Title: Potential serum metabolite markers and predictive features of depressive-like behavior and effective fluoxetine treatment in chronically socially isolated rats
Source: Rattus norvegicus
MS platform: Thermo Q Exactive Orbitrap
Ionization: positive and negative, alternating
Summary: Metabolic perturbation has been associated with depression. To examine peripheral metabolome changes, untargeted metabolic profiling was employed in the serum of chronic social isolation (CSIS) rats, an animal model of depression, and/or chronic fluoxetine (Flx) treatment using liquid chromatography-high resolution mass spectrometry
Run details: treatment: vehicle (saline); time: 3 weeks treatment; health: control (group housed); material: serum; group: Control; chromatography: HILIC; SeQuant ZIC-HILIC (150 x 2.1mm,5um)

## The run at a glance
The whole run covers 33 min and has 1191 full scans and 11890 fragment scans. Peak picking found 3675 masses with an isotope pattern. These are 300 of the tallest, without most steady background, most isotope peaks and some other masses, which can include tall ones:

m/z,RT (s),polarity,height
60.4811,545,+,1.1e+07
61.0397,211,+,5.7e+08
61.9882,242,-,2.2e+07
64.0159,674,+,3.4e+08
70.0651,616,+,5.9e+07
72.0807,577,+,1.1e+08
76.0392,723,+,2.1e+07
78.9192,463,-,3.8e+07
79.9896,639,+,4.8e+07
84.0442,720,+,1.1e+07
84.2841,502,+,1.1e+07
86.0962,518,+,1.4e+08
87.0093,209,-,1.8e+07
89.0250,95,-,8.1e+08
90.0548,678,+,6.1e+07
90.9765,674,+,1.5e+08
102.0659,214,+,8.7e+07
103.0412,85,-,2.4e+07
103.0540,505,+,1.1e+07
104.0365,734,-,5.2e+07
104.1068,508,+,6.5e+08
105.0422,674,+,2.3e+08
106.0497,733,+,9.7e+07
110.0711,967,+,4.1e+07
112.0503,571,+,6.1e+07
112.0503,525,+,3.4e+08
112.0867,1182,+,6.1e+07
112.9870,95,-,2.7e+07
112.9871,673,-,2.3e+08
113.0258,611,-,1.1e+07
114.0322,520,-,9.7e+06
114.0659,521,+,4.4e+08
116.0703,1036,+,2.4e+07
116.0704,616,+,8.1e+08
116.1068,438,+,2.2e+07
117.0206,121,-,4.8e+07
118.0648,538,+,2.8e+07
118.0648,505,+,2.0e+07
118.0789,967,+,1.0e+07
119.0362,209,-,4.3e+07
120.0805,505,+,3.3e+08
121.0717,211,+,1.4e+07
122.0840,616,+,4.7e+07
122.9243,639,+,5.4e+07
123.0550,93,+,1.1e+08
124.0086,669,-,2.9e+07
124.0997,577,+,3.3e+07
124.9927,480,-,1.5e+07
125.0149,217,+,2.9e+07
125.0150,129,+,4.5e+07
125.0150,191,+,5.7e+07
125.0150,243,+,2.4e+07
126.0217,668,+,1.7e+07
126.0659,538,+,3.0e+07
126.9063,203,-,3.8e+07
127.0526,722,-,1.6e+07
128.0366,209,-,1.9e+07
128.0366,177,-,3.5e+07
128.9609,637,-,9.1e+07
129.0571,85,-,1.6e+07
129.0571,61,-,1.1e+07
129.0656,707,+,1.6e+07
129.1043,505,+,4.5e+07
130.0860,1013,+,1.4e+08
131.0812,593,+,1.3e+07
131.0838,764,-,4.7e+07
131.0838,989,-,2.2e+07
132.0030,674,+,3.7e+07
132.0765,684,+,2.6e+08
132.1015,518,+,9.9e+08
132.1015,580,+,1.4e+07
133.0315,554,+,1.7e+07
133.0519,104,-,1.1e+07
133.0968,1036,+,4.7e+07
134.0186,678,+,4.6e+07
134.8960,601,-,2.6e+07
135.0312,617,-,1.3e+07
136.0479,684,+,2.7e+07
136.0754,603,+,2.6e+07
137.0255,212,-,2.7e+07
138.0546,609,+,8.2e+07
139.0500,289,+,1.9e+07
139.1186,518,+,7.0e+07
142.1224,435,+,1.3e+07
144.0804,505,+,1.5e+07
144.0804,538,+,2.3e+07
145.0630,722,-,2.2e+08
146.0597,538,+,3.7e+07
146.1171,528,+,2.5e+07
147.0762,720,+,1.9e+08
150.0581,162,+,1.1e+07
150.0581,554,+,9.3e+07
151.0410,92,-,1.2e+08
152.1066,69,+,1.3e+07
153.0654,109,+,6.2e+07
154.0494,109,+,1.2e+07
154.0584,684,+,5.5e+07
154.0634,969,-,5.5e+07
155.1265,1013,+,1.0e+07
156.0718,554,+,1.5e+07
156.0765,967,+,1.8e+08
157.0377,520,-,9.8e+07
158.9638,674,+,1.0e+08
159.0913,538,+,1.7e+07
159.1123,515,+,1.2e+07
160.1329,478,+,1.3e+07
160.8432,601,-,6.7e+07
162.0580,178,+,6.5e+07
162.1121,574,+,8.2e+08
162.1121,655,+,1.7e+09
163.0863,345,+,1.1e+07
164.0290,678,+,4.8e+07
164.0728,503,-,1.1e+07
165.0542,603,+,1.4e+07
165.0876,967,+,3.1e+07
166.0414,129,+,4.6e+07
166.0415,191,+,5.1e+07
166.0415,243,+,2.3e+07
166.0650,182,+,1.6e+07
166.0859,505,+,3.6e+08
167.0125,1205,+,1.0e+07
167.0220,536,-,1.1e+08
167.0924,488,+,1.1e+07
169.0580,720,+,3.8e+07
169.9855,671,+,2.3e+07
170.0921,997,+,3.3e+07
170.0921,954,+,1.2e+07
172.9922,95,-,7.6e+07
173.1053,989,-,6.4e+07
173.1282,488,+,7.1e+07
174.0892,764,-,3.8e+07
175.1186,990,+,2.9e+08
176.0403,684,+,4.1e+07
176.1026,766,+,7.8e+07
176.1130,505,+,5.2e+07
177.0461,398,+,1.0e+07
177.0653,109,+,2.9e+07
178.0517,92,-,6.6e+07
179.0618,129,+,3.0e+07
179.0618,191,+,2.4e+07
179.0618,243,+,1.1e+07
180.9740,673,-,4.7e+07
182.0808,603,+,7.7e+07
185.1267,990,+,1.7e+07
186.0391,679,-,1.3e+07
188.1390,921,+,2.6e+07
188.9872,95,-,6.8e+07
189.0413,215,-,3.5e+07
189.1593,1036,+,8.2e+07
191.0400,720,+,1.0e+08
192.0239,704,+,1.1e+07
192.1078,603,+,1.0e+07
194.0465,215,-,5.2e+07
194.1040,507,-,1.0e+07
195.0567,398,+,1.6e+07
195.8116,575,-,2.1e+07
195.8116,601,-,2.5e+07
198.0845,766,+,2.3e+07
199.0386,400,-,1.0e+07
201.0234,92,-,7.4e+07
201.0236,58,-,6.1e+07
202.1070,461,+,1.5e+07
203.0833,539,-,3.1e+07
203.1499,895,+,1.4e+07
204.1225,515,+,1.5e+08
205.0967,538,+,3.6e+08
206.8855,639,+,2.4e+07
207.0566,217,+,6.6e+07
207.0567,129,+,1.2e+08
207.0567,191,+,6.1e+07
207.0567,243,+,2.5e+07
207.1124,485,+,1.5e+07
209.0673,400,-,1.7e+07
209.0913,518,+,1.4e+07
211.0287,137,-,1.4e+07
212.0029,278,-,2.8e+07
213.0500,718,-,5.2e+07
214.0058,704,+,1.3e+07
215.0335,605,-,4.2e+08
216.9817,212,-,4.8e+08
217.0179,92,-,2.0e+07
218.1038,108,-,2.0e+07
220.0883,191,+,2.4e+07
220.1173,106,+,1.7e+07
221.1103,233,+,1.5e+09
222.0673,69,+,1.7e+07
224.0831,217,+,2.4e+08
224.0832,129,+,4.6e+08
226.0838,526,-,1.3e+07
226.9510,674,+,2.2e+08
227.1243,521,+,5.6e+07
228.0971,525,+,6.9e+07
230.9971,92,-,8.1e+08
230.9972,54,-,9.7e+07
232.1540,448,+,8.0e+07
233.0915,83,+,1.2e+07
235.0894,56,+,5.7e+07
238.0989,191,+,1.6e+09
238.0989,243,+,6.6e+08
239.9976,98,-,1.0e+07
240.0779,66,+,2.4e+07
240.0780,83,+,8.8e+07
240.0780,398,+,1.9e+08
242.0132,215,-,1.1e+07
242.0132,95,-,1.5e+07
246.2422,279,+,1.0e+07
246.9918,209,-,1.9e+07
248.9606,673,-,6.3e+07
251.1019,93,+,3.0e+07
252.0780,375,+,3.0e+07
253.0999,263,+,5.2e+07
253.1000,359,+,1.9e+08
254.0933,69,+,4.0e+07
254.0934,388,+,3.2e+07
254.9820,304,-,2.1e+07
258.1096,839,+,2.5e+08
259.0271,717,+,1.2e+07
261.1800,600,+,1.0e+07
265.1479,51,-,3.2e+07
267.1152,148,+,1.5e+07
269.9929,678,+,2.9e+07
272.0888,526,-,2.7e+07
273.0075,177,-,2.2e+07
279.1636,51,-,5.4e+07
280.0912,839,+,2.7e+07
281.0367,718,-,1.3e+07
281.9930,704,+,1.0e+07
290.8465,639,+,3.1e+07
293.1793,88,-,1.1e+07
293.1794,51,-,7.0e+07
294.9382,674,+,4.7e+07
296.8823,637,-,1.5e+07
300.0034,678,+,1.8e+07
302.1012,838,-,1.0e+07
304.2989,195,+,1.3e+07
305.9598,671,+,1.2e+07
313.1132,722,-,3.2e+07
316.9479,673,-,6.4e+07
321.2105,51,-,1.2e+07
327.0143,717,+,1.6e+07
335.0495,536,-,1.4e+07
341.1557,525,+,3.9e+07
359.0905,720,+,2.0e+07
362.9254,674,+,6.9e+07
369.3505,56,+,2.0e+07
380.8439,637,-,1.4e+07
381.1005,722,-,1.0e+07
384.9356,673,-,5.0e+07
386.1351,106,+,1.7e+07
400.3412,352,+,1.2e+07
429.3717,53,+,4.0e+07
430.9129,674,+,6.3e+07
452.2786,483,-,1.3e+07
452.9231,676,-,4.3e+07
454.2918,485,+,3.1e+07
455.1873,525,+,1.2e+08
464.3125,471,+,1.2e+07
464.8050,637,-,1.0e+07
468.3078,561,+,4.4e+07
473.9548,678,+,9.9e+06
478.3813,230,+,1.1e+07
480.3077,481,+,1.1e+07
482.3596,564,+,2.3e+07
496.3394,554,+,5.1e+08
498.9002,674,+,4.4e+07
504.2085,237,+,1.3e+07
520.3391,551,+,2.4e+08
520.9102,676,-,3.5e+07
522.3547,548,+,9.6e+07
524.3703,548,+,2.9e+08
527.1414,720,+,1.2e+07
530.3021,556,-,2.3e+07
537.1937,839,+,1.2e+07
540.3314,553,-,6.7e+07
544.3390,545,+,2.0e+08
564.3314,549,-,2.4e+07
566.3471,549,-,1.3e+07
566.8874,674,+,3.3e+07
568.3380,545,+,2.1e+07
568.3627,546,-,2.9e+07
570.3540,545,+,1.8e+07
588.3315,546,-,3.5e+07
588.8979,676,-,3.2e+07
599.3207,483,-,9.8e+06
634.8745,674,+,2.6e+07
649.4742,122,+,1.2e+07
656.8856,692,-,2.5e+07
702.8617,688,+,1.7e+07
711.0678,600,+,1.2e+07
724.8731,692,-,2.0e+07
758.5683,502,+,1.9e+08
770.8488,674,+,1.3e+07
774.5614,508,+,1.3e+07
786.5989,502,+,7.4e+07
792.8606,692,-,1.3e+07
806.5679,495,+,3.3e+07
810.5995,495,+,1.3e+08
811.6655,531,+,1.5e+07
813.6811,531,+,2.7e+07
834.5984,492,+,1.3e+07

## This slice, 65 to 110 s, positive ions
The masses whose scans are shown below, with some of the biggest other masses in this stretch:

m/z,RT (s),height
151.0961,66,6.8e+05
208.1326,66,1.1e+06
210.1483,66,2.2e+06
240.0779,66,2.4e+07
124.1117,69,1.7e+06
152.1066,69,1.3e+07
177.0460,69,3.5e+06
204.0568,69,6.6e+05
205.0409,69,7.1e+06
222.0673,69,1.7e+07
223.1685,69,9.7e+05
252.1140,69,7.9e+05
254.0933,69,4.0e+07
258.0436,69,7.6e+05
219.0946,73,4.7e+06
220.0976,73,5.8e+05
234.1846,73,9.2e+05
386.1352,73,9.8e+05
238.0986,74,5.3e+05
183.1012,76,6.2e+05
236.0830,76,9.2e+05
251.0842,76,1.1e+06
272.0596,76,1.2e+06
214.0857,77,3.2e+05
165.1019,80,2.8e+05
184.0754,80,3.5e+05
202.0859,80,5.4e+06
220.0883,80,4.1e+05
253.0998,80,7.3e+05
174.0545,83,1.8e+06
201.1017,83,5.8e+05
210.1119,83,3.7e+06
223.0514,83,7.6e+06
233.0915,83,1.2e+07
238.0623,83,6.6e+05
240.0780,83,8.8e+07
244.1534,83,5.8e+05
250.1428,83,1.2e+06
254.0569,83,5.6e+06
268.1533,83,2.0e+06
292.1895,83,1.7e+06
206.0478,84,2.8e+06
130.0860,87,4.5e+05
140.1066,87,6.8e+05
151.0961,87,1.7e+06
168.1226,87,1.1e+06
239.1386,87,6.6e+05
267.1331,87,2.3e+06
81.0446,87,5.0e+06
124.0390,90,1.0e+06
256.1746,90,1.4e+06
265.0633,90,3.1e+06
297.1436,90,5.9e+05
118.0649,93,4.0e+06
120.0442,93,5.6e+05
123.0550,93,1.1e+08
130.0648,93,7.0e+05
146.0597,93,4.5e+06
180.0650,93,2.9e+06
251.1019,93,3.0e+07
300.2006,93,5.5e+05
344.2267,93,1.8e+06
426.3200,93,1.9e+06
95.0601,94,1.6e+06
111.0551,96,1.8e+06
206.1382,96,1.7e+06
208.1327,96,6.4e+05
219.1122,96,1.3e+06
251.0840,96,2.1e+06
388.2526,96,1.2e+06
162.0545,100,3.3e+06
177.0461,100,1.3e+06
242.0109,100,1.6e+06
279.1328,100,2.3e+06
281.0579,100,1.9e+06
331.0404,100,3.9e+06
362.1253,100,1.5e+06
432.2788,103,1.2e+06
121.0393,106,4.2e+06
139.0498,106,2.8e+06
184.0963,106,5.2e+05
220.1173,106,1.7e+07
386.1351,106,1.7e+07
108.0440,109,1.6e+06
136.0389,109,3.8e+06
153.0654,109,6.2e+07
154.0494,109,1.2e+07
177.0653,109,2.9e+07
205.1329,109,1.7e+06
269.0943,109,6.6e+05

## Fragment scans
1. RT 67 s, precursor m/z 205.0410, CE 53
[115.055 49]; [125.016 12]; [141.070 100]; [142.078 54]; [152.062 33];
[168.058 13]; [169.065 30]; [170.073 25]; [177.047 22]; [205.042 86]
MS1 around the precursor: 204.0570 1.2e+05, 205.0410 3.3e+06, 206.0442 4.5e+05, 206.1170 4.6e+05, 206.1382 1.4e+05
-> Ion formula C12H10ClO+; adduct and structure open. Possibly formed in the source.
Peaks: 205.042 precursor | 177.047 C11H10Cl+ | 170.073 C12H10O+• | 169.065 C12H9O+ | 152.062 C12H8+• | 142.078 C11H10+• | 141.070 C11H9+ | 125.016 C7H6Cl+ | 115.055 C9H7+

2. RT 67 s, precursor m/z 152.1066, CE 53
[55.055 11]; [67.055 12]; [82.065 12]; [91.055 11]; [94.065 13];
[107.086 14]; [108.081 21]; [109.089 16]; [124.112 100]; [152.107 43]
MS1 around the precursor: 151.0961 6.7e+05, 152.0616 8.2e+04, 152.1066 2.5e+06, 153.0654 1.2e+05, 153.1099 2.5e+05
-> Ion formula C9H14NO+; adduct and structure open.
Peaks: 152.107 precursor | 124.112 C8H14N+ | 108.081 C7H10N+ | 107.086 C8H11+ | 94.065 C6H8N+ | 91.055 C7H7+ | 82.065 C5H8N+ | 67.055 C5H7+ | 55.055 C4H7+

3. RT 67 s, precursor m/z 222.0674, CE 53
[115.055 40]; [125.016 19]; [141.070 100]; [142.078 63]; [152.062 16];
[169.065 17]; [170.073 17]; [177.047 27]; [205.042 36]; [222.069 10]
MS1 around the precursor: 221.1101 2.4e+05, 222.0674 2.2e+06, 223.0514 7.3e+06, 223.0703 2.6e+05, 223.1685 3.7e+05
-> Likely Dehydronorketamine, NC1(c2ccccc2Cl)CCC=CC1=O (C12H12ClNO, [M+H]+). Class: Benzene and substituted derivatives.
Peaks: 222.069 precursor | 205.042 C12H10ClO+ | 177.047 C11H10Cl+ | 169.065 C9H12ClN+• | 152.062 C12H8+• | 142.078 C11H10+• | 141.070 C11H9+ | 125.016 C7H6Cl+ chlorobenzyl | 115.055 C9H7+
Ranked candidates for C12H12ClNO [M+H]+: 76% Dehydronorketamine, NC1(c2ccccc2Cl)CCC=CC1=O | 24% none of these

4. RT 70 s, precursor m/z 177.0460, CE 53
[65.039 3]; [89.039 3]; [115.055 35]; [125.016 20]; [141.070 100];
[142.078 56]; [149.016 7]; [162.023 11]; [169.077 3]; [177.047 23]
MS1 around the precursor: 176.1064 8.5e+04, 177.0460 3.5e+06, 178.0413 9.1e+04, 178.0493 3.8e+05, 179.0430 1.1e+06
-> Ion formula C11H10Cl+; adduct and structure open. Possibly formed in the source.
Peaks: 177.047 precursor | 162.023 C10H7Cl+• | 149.016 C9H6Cl+ | 142.078 C11H10+• | 141.070 C11H9+ | 125.016 C7H6Cl+ | 115.055 C9H7+

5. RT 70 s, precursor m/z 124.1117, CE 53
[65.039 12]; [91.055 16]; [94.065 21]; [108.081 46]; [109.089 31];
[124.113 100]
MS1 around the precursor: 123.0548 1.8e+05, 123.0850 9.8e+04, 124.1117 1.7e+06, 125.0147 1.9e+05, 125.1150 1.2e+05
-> Appears at about the same time as scan 2, whose fragments include this mass, so it may be a piece formed before the scan. From this scan alone: Ion formula C8H14N+; adduct and structure open.
Peaks: 124.113 precursor | 108.081 C7H10N+ | 94.065 C6H8N+ | 65.039 C5H5+

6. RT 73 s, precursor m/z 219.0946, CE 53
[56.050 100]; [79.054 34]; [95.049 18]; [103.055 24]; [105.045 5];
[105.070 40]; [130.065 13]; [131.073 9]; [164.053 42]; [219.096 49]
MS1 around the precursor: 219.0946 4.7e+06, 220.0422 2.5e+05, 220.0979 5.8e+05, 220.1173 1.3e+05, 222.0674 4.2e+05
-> C12H15N2S+; most likely C12H14N2S as [M+H]+. No structure assigned. Class: Benzene and substituted derivatives.
Peaks: 219.096 precursor | 164.053 C9H10NS+ | 130.065 C9H8N+ | 105.070 C8H9+ | 105.045 C6H5N2+ | 103.055 C8H7+ | 79.054 C6H7+ | 56.050 C3H6N+
Ranked candidates for C12H14N2S [M+H]+: 13% C#CCNC(=S)Nc1c(C)cccc1C (in silico) | 87% none of these

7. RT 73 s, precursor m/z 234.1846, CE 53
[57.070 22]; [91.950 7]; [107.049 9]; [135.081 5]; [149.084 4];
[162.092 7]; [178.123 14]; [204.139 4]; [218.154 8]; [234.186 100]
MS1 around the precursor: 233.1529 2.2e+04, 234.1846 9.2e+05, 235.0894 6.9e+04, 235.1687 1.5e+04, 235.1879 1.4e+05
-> C15H24NO+; most likely C15H23NO as [M+H]+. No structure assigned.
Peaks: 234.186 precursor | 218.154 C14H20NO+ | 204.139 C13H18NO+ | 178.123 C11H16NO+ | 162.092 C10H12NO+ | 149.084 C9H11NO+• | 135.081 C9H11O+ | 107.049 C7H7O+ | 57.070 C4H9+
Ranked candidates for C15H23NO [M+H]+: 13% 2,6-ditert-butyl-4-methanimidoylphenol, CC(C)(C)c1cc(C=N)cc(C(C)(C)C)c1O | 87% none of these

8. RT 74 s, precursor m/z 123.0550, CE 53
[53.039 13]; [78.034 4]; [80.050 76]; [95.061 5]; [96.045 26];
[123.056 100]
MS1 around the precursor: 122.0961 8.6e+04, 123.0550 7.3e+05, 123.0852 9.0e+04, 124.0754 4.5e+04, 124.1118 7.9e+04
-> Likely Nicotinamide, NC(=O)c1cccnc1 (C6H6N2O, [M+H]+).
Peaks: 123.056 precursor | 96.045 C5H6NO+ | 95.061 C5H7N2+ | 80.050 C5H6N+ | 78.034 C5H4N+ | 53.039 C4H5+
Ranked candidates for C6H6N2O [M+H]+: 71% Nicotinamide, NC(=O)c1cccnc1 | 4% Isonicotinamide, NC(=O)c1ccncc1 | 25% none of these

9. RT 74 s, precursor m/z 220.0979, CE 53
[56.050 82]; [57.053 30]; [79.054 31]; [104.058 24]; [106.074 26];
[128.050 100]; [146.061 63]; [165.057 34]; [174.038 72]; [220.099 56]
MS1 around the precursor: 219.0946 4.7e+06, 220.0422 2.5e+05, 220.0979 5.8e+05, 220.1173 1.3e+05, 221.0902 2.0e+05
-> C12H15N2S+; most likely C12H14N2S as [M+H]+. No structure assigned. Class: Benzene and substituted derivatives. The selected precursor is its M+1 isotope peak.

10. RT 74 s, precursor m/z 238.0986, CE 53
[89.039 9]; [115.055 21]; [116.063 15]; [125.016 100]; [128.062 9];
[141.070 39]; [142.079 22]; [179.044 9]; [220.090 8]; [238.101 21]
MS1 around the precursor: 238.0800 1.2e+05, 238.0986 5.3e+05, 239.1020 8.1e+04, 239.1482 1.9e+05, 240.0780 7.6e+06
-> Ion formula C13H17ClNO+; adduct and structure open. Class: Benzene and substituted derivatives.
Peaks: 238.101 precursor | 220.090 C13H15ClN+ | 142.079 C11H10+• | 141.070 C11H9+ | 125.016 C7H6Cl+ | 116.063 C9H8+• | 115.055 C9H7+ | 89.039 C7H5+

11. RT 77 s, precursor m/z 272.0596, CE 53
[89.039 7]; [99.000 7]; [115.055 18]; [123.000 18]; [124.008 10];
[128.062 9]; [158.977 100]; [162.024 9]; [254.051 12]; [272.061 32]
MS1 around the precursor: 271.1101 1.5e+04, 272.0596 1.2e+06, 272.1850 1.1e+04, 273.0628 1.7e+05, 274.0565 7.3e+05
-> C13H16Cl2NO+; most likely C13H15Cl2NO as [M+H]+. No structure assigned. Class: Benzene and substituted derivatives.
Peaks: 272.061 precursor | 254.051 C13H14Cl2N+ | 158.977 C7H5Cl2+ | 123.000 C7H4Cl+ | 115.055 C9H7+ | 99.000 C5H4Cl+ | 89.039 C7H5+
Ranked candidates for C13H15Cl2NO [M+H]+: 9% CNC1(c2cccc(Cl)c2Cl)CCCCC1=O (in silico) | 5% CNC1(c2ccc(Cl)c(Cl)c2)CCCCC1=O (in silico) | 86% none of these

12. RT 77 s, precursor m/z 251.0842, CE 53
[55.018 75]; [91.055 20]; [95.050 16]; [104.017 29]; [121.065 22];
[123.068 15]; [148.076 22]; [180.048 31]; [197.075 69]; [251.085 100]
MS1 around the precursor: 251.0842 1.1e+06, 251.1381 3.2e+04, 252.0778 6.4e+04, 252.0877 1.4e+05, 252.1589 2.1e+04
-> C12H15N2O2S+; most likely C12H14N2O2S as [M+H]+. No structure assigned.
Peaks: 251.085 precursor | 197.075 C9H13N2OS+ | 180.048 C9H10NOS+ | 148.076 C9H10NO+ | 123.068 C7H9NO+• | 121.065 C8H9O+ | 104.017 C3H6NOS+ | 95.050 C6H7O+ | 91.055 C7H7+ | 55.018 C3H3O+
Ranked candidates for C12H14N2O2S [M+H]+: 8% Cc1cc(O)cc(C)c1N=C1NC(=O)CCS1 (in silico) | 5% Cc1ccc(O)c(C)c1NC1=NC(=O)CCS1 (in silico) | 87% none of these

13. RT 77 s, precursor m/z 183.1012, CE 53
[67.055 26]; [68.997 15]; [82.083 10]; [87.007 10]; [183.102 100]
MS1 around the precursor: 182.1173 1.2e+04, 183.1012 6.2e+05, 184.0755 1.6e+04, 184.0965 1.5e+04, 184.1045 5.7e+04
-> Ion formula C10H15O3+; adduct and structure open.
Peaks: 183.102 precursor | 87.007 C3H3O3+ | 68.997 C3HO2+ | 67.055 C5H7+
Ranked candidates for C10H14O3 [M+H]+: 21% 4-hydroxy-6-pentylpyran-2-one, CCCCCc1cc(O)cc(=O)o1 | 79% none of these

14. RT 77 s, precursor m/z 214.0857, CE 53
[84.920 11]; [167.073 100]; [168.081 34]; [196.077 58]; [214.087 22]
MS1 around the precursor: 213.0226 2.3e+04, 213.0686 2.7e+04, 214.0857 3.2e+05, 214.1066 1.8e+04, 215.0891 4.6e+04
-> C13H12NO2+; most likely C13H11NO2 as [M+H]+. No structure assigned.
Peaks: 214.087 precursor | 196.077 C13H10NO+ | 168.081 C12H10N+ | 167.073 C12H9N+•
Ranked candidates for C13H11NO2 [M+H]+: 10% 1-quinolin-2-ylcyclopropane-1-carboxylic acid, O=C(O)C1(c2ccc3ccccc3n2)CC1 | 8% N-phenylanthranilic acid, O=C(O)c1ccccc1Nc1ccccc1 | 82% none of these

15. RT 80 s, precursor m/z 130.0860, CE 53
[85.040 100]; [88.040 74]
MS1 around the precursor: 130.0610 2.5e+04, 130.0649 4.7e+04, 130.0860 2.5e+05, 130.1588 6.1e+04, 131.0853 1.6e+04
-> Ion formula C6H12NO2+; adduct and structure open. A better scan would help confirm this.

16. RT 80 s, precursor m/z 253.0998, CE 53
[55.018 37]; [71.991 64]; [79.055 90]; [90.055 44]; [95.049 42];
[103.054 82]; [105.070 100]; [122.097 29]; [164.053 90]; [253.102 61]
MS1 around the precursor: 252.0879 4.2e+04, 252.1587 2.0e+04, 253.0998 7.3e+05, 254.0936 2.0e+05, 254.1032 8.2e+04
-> Best ion formula, uncertain: C12H17N2O2S+.
Peaks: 253.102 precursor | 164.053 C9H10NS+ | 122.097 C8H12N+ | 105.070 C8H9+ | 103.054 C8H7+ | 95.049 C6H7O+ | 90.055 C3H8NO2+ | 79.055 C6H7+ | 71.991 C2H2NS+ | 55.018 C3H3O+

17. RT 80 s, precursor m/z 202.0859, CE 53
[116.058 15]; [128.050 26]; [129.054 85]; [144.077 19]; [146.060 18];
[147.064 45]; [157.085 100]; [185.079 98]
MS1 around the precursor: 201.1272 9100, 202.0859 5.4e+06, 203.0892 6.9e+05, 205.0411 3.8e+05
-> Best ion formula, uncertain: C12H12NO2+. Some main peaks are unassigned, so the spectrum may be mixed.

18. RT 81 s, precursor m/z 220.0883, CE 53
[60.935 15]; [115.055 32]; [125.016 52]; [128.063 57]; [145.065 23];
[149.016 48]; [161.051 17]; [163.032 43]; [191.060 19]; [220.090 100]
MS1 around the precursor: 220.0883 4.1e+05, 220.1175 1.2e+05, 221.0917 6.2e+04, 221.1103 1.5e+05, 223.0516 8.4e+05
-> Ion formula C13H15ClN+; adduct and structure open. Class: Benzene and substituted derivatives.
Peaks: 220.090 precursor | 163.032 C10H8Cl+ | 149.016 C9H6Cl+ | 128.063 C10H8+• | 125.016 C7H6Cl+ | 115.055 C9H7+

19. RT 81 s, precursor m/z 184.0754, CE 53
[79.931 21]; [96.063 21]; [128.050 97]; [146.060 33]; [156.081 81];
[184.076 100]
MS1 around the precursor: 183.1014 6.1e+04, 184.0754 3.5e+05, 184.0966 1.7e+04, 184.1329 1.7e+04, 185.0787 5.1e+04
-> Ion formula C12H10NO+; adduct and structure open.
Peaks: 184.076 precursor | 156.081 C11H10N+ | 146.060 C9H8NO+ | 128.050 C9H6N+

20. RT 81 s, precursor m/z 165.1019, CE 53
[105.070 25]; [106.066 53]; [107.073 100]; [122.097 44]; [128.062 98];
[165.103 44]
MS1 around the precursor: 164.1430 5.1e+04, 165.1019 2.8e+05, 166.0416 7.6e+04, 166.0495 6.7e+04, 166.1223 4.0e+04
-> C9H13N2O+; most likely C9H12N2O as [M+H]+. No structure assigned. Class: Benzene and substituted derivatives.
Peaks: 165.103 precursor | 122.097 C8H12N+ | 107.073 C7H9N+• | 106.066 C7H8N+ | 105.070 C8H9+
Ranked candidates for C9H12N2O [M+H]+: 12% (2,6-dimethylphenyl)urea, Cc1cccc(C)c1NC(N)=O | 6% (2,4-dimethylphenyl)urea, Cc1ccc(NC(N)=O)c(C)c1 | 82% none of these

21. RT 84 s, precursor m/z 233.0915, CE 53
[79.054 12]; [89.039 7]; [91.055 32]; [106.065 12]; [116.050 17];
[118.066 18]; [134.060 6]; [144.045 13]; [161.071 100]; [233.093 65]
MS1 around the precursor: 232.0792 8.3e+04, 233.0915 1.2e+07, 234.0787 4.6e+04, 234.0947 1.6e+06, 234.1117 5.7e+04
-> C12H13N2O3+; most likely C12H12N2O3 as [M+H]+. No structure assigned. Class: Diazanaphthalenes.
Peaks: 233.093 precursor | 161.071 C9H9N2O+ | 144.045 C9H6NO+ | 134.060 C8H8NO+ | 118.066 C8H8N+ | 116.050 C8H6N+ | 106.065 C7H8N+ | 91.055 C7H7+ | 89.039 C7H5+ | 79.054 C6H7+
Ranked candidates for C12H12N2O3 [M+H]+: 44% 3-(8-methyl-4-oxoquinazolin-3-yl)propanoic acid, Cc1cccc2c(=O)n(CCC(=O)O)cnc12 | 6% 3-(6-methyl-4-oxoquinazolin-3-yl)propanoic acid, Cc1ccc2ncn(CCC(=O)O)c(=O)c2c1 | 4% 3-(5-methyl-4-oxoquinazolin-3-yl)propanoic acid, Cc1cccc2ncn(CCC(=O)O)c(=O)c12 | 46% none of these

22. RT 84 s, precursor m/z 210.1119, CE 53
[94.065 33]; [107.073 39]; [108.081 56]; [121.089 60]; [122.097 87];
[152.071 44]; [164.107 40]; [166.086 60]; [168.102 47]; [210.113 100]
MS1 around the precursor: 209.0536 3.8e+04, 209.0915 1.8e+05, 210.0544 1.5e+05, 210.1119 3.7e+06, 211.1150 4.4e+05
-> C11H16NO3+; most likely C11H15NO3 as [M+H]+. No structure assigned.
Peaks: 210.113 precursor | 168.102 C9H14NO2+ | 166.086 C9H12NO2+ | 164.107 C10H14NO+ | 152.071 C8H10NO2+ | 122.097 C8H12N+ | 121.089 C8H11N+• | 108.081 C7H10N+ | 107.073 C7H9N+• | 94.065 C6H8N+

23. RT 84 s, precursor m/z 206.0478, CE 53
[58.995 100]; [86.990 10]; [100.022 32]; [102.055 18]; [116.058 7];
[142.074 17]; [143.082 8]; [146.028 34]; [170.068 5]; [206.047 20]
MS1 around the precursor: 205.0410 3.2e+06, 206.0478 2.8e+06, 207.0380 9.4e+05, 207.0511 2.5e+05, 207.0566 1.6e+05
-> C7H12NO4S+; most likely C7H11NO4S as [M+H]+. No structure assigned.
Peaks: 206.047 precursor | 146.028 C5H8NO2S+ | 102.055 C4H8NO2+ | 100.022 C4H6NS+ | 86.990 C3H3OS+ | 58.995 C2H3S+

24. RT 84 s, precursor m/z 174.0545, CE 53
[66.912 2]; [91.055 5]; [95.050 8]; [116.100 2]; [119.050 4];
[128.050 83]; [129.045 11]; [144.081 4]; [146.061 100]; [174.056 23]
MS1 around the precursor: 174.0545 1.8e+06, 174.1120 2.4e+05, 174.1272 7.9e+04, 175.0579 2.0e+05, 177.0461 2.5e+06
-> Ion formula C10H8NO2+; adduct and structure open.
Peaks: 174.056 precursor | 146.061 C9H8NO+ | 128.050 C9H6N+ | 91.055 C7H7+

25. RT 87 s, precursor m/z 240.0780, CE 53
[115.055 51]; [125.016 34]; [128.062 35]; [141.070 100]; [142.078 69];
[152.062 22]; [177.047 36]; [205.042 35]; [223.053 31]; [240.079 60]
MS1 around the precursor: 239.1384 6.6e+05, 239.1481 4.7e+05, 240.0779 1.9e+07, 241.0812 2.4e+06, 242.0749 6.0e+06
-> Ion formula C12H15ClNO2+; adduct and structure open. Class: Benzene and substituted derivatives.
Peaks: 240.079 precursor | 223.053 C12H12ClO2+ | 205.042 C12H10ClO+ | 177.047 C11H10Cl+ | 152.062 C12H8+• | 142.078 C11H10+• | 141.070 C11H9+ | 128.062 C10H8+• | 125.016 C7H6Cl+ | 115.055 C9H7+

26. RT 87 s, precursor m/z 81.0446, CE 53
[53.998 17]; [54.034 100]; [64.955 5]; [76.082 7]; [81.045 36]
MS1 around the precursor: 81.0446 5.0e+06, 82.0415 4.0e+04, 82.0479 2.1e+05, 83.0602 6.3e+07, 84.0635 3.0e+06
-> C4H5N2+; most likely C4H4N2 as [M+H]+. No structure assigned.
Peaks: 81.045 precursor | 54.034 C3H4N+
Ranked candidates for C4H4N2 [M+H]+: 41% Pyrimidine, c1cncnc1 | 27% Pyrazine, c1cnccn1 | 11% Pyridazine, c1ccnnc1 | 21% none of these

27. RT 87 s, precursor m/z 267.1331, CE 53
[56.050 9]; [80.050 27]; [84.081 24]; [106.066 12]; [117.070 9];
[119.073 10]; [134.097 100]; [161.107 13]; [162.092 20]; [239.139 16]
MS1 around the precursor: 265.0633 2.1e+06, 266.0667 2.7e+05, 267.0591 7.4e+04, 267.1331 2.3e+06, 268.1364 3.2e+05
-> C13H19N2O4+; most likely C13H18N2O4 as [M+H]+. No structure assigned. Class: Carboxylic acids and derivatives.
Peaks: 239.139 C12H19N2O3+ | 162.092 C10H12NO+ | 161.107 C10H13N2+ | 134.097 C9H12N+ | 119.073 C8H9N+• | 117.070 C9H9+ | 106.066 C7H8N+ | 84.081 C5H10N+ | 80.050 C5H6N+ | 56.050 C3H6N+
Ranked candidates for C13H18N2O4 [M+H]+: 22% CC(=O)NC(CCCCn1cccc1C=O)C(=O)O (in silico) | 78% none of these

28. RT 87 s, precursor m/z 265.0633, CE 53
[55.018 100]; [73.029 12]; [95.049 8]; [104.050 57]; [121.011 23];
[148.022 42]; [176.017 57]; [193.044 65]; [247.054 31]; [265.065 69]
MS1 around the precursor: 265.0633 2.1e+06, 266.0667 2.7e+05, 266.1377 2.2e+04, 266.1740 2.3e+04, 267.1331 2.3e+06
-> C12H13N2O3S+; most likely C12H12N2O3S as [M+H]+. No structure assigned. Class: Diazanaphthalenes.
Peaks: 265.065 precursor | 247.054 C12H11N2O2S+ | 193.044 C9H9N2OS+ | 176.017 C9H6NOS+ | 148.022 C8H6NS+ | 121.011 C7H5S+ | 104.050 C7H6N+ | 95.049 C6H7O+ | 73.029 C3H5O2+ | 55.018 C3H3O+

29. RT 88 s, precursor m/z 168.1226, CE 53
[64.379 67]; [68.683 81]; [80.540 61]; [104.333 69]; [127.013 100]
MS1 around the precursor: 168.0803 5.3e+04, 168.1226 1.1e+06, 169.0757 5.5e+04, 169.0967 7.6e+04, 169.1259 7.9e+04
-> Ion formula C6H18NO4+; adduct and structure open. Another ion of the same compound would help confirm this. Some main peaks are unassigned, so the spectrum may be mixed.

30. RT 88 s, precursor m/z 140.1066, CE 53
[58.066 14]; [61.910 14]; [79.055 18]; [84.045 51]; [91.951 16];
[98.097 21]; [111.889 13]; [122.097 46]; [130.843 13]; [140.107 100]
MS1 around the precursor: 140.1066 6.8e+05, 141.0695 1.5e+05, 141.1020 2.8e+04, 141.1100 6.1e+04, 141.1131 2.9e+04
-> Ion formula C8H14NO+; adduct and structure open.
Peaks: 140.107 precursor | 122.097 C8H12N+ | 98.097 C6H12N+ | 84.045 C4H6NO+ | 79.055 C6H7+ | 58.066 C3H8N+

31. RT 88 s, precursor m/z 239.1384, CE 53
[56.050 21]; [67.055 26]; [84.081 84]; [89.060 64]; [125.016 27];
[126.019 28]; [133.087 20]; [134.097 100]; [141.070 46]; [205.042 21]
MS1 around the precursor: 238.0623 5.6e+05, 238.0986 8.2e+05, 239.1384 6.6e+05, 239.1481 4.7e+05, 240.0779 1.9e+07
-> Elutes with scan 27, which has this ion among its fragments, so it may be a piece formed before the scan. From this scan alone: C12H19N2O3+; most likely C12H18N2O3 as [M+H]+. No structure assigned. Class: Carboxylic acids and derivatives.
Peaks: 141.070 C11H9+ | 134.097 C9H12N+ | 126.019 C5H4NO3+ | 84.081 C5H10N+ | 67.055 C5H7+ | 56.050 C3H6N+
Ranked candidates for C12H18N2O3 [M+H]+: 22% CC(=O)NC(CCCCn1cccc1)C(=O)O (in silico) | 78% none of these

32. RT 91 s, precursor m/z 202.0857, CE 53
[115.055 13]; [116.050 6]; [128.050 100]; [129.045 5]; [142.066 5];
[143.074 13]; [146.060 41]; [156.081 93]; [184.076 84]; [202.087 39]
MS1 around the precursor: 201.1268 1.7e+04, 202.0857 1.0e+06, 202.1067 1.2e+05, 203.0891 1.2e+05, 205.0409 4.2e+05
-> Best formula C12H11NO2 as [M+H]+; not identified further.
Peaks: 202.087 precursor | 184.076 C12H10NO+ | 156.081 C11H10N+ | 146.060 C9H8NO+ | 143.074 C10H9N+• | 142.066 C10H8N+ | 128.050 C9H6N+ | 116.050 C8H6N+ | 115.055 C9H7+

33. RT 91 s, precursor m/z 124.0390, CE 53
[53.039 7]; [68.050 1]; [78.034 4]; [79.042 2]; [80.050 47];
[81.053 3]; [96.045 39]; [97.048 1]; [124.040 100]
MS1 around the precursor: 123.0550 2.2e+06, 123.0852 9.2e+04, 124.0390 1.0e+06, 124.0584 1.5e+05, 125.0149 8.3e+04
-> [M+H]+ of nicotinic acid (C6H5NO2); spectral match. O=C(O)c1cccnc1 The isomer Isonicotinic acid (O=C(O)c1ccncc1) fits about as well.
Peaks: 124.040 precursor | 96.045 C5H6NO+ | 80.050 C5H6N+ | 78.034 C5H4N+ | 68.050 C4H6N+ | 53.039 C4H5+

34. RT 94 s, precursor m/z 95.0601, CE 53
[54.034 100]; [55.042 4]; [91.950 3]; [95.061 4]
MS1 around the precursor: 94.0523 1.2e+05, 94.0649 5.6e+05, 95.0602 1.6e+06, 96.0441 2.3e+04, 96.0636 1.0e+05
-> Ion formula C5H7N2+; adduct and structure open.
Peaks: 95.061 precursor | 54.034 C3H4N+

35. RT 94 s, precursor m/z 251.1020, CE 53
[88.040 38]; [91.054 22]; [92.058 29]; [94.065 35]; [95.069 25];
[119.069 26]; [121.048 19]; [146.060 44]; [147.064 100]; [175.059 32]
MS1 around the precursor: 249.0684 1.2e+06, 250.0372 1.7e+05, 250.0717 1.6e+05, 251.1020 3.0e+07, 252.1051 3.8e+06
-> Ion formula C12H15N2O4+; adduct and structure open. A better scan would help confirm this.

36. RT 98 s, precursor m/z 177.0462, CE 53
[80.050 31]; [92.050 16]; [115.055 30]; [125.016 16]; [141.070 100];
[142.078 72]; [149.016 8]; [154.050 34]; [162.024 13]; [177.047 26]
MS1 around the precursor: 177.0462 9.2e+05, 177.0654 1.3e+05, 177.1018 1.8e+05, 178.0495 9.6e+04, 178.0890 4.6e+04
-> Best ion formula, uncertain: C11H10Cl+. Possibly formed in the source.
Peaks: 177.047 precursor | 162.024 C10H7Cl+• | 149.016 C9H6Cl+ | 142.078 C11H10+• | 141.070 C11H9+ | 125.016 C7H6Cl+ | 115.055 C9H7+

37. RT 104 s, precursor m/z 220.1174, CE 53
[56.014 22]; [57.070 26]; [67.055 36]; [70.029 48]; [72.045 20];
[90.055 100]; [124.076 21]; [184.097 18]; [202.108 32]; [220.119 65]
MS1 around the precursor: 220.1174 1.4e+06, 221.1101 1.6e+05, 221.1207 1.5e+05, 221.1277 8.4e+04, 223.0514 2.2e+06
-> [M+H]+, C9H17NO5, CC(C)(CO)C(O)C(=O)NCCC(=O)O, pantothenic acid [level 2].
Peaks: 220.119 precursor | 202.108 C9H16NO4+ | 184.097 C9H14NO3+ | 124.076 C7H10NO+ | 90.055 C3H8NO2+ | 72.045 C3H6NO+ | 70.029 C3H4NO+ | 67.055 C5H7+ | 57.070 C4H9+ | 56.014 C2H2NO+

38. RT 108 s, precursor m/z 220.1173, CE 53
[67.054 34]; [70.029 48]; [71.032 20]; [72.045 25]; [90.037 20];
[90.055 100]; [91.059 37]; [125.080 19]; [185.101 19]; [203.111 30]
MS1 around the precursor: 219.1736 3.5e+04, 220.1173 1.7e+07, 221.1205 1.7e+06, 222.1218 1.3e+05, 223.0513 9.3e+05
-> Likely pantothenic acid, CC(C)(CO)C(O)C(=O)NCCC(=O)O (C9H17NO5, [M+H]+).
Peaks: 90.055 C3H8NO2+ | 72.045 C3H6NO+ | 70.029 C3H4NO+ | 67.054 C5H7+
Ranked candidates for C9H17NO5 [M+H]+: 77% pantothenic acid, CC(C)(CO)C(O)C(=O)NCCC(=O)O | 3% 3-[(2,4-dihydroxy-4-methylpentanoyl)amino]propanoic acid, CC(C)(O)CC(O)C(=O)NCCC(=O)O | 20% none of these

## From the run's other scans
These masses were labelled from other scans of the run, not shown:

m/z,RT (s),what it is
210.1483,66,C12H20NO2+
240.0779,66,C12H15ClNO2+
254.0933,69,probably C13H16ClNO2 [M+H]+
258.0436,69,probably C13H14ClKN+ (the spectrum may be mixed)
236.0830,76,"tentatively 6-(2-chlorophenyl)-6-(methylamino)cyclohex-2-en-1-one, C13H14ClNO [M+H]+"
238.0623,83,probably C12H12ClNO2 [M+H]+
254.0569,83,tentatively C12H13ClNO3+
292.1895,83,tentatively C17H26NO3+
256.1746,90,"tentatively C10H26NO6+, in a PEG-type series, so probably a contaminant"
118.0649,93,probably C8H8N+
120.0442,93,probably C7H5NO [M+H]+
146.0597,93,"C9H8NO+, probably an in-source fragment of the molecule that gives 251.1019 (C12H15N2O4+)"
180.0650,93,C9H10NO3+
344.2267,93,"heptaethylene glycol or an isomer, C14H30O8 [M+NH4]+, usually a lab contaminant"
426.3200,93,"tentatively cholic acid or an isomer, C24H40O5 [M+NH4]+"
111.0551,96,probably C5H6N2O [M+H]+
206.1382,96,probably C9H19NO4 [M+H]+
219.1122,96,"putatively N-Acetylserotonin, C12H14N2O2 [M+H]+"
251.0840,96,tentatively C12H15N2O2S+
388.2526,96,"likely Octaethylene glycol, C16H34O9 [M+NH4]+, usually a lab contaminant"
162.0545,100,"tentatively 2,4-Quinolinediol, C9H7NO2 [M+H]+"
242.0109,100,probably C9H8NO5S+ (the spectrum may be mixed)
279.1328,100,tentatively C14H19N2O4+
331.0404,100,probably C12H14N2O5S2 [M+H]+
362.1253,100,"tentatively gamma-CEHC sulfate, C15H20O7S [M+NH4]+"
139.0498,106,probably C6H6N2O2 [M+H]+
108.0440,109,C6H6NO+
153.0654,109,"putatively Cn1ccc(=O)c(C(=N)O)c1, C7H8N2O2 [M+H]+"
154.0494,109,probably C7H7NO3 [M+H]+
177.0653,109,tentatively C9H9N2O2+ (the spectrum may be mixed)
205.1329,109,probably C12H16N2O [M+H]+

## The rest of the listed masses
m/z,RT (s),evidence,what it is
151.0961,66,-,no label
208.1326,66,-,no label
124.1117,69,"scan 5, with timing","C8H14N+, probably an in-source fragment of the molecule that gives 152.1066 (C9H14NO+)"
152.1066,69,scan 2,C9H14NO+
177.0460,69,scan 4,C11H10Cl+
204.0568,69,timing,probably [M+H-H2O]+ of the molecule that gives 222.0673 (likely Dehydronorketamine)
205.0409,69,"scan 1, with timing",probably [M+H-NH3]+ of the molecule that gives 222.0673 (likely Dehydronorketamine)
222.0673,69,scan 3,"likely Dehydronorketamine, C12H12ClNO [M+H]+"
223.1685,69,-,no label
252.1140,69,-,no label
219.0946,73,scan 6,probably C12H14N2S [M+H]+
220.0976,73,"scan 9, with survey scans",probably an isotope peak of 219.0946
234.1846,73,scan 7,probably C15H23NO [M+H]+
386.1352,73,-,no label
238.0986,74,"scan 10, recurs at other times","C13H17ClNO+ (perhaps background, or a peak's tail)"
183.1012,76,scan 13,C10H15O3+
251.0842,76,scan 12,probably C12H14N2O2S [M+H]+
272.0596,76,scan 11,probably C13H15Cl2NO [M+H]+
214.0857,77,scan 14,probably C13H11NO2 [M+H]+
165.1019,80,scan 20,probably C9H12N2O [M+H]+
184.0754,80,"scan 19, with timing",probably [M+H-H2O]+ of the molecule that gives 202.0859 (C12H11NO2)
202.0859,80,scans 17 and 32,probably C12H11NO2 [M+H]+
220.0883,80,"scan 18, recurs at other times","C13H15ClN+ (perhaps background, or a peak's tail)"
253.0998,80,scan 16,tentatively C12H17N2O2S+
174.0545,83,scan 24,C10H8NO2+
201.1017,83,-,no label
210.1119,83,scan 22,probably C11H15NO3 [M+H]+
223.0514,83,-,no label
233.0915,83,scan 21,probably C12H12N2O3 [M+H]+
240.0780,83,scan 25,C12H15ClNO2+
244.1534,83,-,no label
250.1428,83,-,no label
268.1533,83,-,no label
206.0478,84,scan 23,probably C7H11NO4S [M+H]+
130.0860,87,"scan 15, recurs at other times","probably C6H12NO2+ (perhaps background, or a peak's tail)"
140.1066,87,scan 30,C8H14NO+
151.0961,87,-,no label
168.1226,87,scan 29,"probably C6H18NO4+ (the spectrum may be mixed), in a PEG-type series, so probably a contaminant"
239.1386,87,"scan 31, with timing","C12H19N2O3+, probably an in-source fragment of the molecule that gives 267.1331 (C13H18N2O4)"
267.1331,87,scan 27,probably C13H18N2O4 [M+H]+
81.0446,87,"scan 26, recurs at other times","probably C4H4N2 [M+H]+ (perhaps background, or a peak's tail)"
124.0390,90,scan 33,"putatively nicotinic acid or an isomer, C6H5NO2 [M+H]+"
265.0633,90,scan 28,probably C12H12N2O3S [M+H]+
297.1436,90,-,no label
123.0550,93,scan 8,"likely Nicotinamide, C6H6N2O [M+H]+"
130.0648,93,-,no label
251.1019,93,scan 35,probably C12H15N2O4+
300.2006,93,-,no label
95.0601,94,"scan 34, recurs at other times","C5H7N2+ (perhaps background, or a peak's tail)"
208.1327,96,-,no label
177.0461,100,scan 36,tentatively C11H10Cl+
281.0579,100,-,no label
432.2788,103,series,"likely a PEG-type polymer or detergent, one of a series 44.026 Da apart in neutral mass"
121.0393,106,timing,probably [M+H-H2O]+ of the molecule that gives 139.0498 (C6H6N2O2)
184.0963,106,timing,probably [M+H-2H2O]+ of the molecule that gives 220.1173 (putatively pantothenic acid)
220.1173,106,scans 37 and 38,"putatively pantothenic acid, C9H17NO5 [M+H]+"
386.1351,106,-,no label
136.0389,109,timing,probably [M+H-H2O]+ of the molecule that gives 154.0494 (C7H7NO3)
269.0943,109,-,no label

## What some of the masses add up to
- At 69 s, 3 masses probably come from one molecule, likely Dehydronorketamine (C12H12ClNO): 222.0673 [M+H]+, 204.0568 [M+H-H2O]+ and 205.0409 [M+H-NH3]+.
- At 80 s, 2 masses probably come from one molecule, C12H11NO2: 202.0859 [M+H]+ and 184.0754 [M+H-H2O]+.
- At 87 s, 2 masses probably come from one molecule, C13H18N2O4: 267.1331 [M+H]+ and 239.1386 fragment.
- At 106 s, 2 masses probably come from one molecule, putatively pantothenic acid (C9H17NO5): 220.1173 [M+H]+ and 184.0963 [M+H-2H2O]+.
- At 106 s, 2 masses probably come from one molecule, C6H6N2O2: 139.0498 [M+H]+ and 121.0393 [M+H-H2O]+.
- At 109 s, 2 masses probably come from one molecule, C7H7NO3: 154.0494 [M+H]+ and 136.0389 [M+H-H2O]+.